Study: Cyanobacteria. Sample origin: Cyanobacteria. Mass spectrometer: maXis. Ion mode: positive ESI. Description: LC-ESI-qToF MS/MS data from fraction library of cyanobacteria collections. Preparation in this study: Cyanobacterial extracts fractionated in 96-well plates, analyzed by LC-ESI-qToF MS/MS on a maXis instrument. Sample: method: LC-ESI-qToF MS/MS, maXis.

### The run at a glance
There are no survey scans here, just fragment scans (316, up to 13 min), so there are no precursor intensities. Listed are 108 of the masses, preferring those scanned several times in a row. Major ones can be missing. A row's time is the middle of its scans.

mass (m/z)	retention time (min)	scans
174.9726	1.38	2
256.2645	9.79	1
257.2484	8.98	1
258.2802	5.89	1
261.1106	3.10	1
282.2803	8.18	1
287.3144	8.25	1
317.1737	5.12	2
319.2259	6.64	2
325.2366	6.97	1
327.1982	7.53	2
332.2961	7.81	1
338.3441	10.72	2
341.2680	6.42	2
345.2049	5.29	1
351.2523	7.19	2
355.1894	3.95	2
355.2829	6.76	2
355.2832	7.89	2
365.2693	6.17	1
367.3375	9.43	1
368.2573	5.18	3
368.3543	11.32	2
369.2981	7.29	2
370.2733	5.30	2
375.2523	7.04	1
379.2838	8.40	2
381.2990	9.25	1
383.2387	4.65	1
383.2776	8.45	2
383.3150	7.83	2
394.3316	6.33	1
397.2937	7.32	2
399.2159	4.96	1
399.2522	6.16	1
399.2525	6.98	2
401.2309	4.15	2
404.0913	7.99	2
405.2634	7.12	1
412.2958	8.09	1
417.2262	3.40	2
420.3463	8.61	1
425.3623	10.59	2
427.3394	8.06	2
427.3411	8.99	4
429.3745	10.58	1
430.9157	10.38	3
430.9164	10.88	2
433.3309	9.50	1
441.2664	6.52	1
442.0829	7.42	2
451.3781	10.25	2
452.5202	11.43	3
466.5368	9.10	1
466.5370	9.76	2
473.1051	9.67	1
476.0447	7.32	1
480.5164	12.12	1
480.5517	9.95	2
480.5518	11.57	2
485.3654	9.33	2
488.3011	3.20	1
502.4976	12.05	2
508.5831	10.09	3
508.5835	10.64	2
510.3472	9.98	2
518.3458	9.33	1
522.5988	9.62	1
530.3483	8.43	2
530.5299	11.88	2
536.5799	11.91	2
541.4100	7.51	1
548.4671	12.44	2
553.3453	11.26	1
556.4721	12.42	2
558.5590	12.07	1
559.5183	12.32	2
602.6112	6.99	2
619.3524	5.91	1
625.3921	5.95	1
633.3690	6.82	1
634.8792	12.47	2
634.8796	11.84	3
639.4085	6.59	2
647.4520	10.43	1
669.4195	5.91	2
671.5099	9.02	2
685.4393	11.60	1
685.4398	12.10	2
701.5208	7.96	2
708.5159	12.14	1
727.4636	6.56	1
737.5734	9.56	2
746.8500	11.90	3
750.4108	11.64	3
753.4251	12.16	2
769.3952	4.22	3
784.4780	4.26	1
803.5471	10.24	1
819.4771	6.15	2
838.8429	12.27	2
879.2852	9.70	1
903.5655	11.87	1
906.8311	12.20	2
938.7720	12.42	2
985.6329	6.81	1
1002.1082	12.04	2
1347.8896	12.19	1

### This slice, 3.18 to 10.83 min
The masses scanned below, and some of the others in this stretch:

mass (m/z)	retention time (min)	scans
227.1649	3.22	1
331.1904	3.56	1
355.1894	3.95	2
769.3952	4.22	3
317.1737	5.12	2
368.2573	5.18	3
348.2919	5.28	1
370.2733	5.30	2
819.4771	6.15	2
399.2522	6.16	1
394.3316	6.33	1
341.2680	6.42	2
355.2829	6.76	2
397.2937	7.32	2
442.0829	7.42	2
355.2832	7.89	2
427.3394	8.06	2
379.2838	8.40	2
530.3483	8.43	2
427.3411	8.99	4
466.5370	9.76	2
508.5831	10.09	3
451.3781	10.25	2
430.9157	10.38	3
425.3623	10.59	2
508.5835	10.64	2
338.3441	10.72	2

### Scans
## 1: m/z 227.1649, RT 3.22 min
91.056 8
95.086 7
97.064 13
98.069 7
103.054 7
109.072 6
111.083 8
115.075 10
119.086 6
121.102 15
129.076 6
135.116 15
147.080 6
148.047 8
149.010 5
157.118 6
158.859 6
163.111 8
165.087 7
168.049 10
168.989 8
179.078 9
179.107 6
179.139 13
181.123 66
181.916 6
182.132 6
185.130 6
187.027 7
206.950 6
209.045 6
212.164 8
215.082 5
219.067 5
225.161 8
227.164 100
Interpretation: Ion formula probably C13H23O3+. Confidence 0.84.
Fragment ions:
95.086 C7H11+ (loss of C6H12O3)
97.064 C6H9O+ (loss of C7H14O2)
103.054 C8H7+
115.075 C6H11O2+ (loss of C7H12O)
119.086 C9H11+
121.102 C9H13+ (loss of C4H10O3)
135.116 C10H15+ (loss of C3H8O3)
147.080 C10H11O+
163.111 C11H15O+
179.107 C11H15O2+
181.123 C11H17O2+ (loss of C2H6O)

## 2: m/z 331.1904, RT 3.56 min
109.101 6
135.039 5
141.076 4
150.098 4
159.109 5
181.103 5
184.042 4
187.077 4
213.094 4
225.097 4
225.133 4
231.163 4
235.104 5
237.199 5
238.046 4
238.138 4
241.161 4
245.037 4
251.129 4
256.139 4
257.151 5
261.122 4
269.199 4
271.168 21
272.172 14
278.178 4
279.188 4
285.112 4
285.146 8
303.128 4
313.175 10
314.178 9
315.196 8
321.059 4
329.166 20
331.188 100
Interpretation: Ion formula probably C20H27O4+. A better scan would help confirm this.

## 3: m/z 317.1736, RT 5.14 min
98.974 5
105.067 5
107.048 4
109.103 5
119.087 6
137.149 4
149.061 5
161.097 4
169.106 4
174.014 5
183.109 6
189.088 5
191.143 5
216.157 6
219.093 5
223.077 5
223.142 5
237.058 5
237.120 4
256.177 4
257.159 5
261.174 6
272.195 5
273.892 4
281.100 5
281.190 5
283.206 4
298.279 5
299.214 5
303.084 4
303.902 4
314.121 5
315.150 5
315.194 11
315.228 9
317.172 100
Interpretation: Ion formula C17H26NaO4+; adduct and structure open. Another ion of the same compound would help confirm this.

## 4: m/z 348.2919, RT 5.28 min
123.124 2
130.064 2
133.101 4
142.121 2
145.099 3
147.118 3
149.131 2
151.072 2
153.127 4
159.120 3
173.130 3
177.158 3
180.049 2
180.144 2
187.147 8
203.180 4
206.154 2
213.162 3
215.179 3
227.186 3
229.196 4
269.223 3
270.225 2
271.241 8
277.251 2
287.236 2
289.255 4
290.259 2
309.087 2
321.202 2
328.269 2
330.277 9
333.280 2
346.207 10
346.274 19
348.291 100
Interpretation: Ion formula probably C22H38NO2+. Confidence 0.82.
Fragment ions:
130.064 C9H8N+
133.101 C10H13+
142.121 C8H16NO+
147.118 C11H15+
149.131 C11H17+ (loss of C11H21NO2)
153.127 C10H17O+ (loss of C12H21NO)
173.130 C13H17+ (loss of C9H21NO2)
187.147 C14H19+ (loss of C8H19NO2)
203.180 C15H23+ (loss of C7H15NO2)
206.154 C13H20NO+ (loss of C9H18O)
215.179 C16H23+ (loss of C6H15NO2)
229.196 C17H25+ (loss of C5H13NO2)
269.223 C20H29+
271.241 C20H31+ (loss of C2H7NO2)
277.251 C19H33O+ (loss of C3H5NO)
287.236 C20H31O+ (loss of C2H7NO)
289.255 C20H33O+ (loss of C2H5NO)
330.277 C22H36NO+ (loss of H2O)
348.291 C22H38NO2+ precursor

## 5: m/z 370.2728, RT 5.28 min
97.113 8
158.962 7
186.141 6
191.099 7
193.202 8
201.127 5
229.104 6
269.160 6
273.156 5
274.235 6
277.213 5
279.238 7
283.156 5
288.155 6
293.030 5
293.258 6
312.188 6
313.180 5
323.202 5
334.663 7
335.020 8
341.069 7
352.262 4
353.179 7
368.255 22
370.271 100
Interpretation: Ion formula probably C22H37NNaO2+. Another ion of the same compound would help confirm this.

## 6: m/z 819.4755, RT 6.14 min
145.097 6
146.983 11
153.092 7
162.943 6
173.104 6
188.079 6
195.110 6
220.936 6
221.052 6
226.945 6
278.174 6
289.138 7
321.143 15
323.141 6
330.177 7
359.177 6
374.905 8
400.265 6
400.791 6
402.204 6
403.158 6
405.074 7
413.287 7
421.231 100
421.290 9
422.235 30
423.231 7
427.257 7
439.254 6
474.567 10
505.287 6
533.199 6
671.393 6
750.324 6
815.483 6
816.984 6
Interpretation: Ion formula probably C36H78NaO14P2+. A better scan would help confirm this. Confidence 0.84.
Fragment ions:
153.092 C9H13O2+
162.943 C3O6P+

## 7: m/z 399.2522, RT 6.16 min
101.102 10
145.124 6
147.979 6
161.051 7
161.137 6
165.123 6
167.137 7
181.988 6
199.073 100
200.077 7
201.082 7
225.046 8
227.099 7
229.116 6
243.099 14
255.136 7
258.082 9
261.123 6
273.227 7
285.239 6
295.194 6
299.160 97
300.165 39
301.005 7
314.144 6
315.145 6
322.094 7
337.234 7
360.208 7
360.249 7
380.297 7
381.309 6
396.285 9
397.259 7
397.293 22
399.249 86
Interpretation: Ion C18H40O7P+, likely [M+H]+ of C18H39O7P; structure open. Confidence 0.90. Class: Organic phosphoric acids and derivatives.
Fragment ions:
145.124 C8H17O2+
243.099 C8H20O6P+ (loss of C10H20O)
255.136 C10H24O5P+ (loss of C8H16O2)
285.239 C17H33O3+
299.160 C12H28O6P+ (loss of C6H12O)
399.249 C18H40O7P+ precursor
Structure candidates for C18H39O7P [M+H]+, most likely first:
0.54 Tri(butoxyethyl)phosphate, CCCCOC(C)OP(=O)(OC(C)OCCCC)OC(C)OCCCC
0.07 tris[1-(2-methylpropoxy)ethyl] phosphate, CC(C)COC(C)OP(=O)(OC(C)OCC(C)C)OC(C)OCC(C)C
0.39 something else

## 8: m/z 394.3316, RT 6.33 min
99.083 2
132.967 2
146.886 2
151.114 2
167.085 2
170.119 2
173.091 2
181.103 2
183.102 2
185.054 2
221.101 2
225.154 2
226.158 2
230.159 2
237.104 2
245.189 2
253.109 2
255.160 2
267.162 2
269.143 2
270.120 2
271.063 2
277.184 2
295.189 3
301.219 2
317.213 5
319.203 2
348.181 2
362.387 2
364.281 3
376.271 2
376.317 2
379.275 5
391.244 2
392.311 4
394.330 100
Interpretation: Ion formula probably C22H45NNaO3+. Another ion of the same compound would help confirm this.

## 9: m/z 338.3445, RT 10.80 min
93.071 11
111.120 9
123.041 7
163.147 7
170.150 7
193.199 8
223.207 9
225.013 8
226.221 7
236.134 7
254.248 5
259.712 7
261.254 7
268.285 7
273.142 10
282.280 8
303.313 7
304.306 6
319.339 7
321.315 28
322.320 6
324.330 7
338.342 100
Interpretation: Ion formula probably C22H44NO+. A better scan would help confirm this.

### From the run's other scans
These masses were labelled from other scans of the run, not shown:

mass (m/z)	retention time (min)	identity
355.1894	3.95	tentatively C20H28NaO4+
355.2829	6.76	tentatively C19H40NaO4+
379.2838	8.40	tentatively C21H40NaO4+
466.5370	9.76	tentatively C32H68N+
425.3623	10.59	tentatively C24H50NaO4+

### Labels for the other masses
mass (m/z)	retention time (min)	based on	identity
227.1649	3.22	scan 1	tentatively C13H23O3+
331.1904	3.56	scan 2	tentatively C20H27O4+
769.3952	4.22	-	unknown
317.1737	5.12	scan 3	probably C17H26NaO4+
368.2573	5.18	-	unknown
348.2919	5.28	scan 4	tentatively C22H38NO2+
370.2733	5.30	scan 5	tentatively C22H37NNaO2+
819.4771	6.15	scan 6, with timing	probably [2M+Na]+ of the molecule that gives 399.2522 (C18H39O7P)
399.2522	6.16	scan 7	probably C18H39O7P [M+H]+
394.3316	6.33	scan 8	tentatively C22H45NNaO3+
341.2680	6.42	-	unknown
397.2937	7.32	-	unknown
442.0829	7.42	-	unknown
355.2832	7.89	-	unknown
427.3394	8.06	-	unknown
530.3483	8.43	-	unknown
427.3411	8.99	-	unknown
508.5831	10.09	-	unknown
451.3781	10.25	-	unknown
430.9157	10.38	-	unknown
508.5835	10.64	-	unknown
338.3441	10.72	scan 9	tentatively C22H44NO+

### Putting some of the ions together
- At 6.16 min, 2 masses probably come from one molecule, C18H39O7P: 399.2522 [M+H]+ and 819.4771 [2M+Na]+.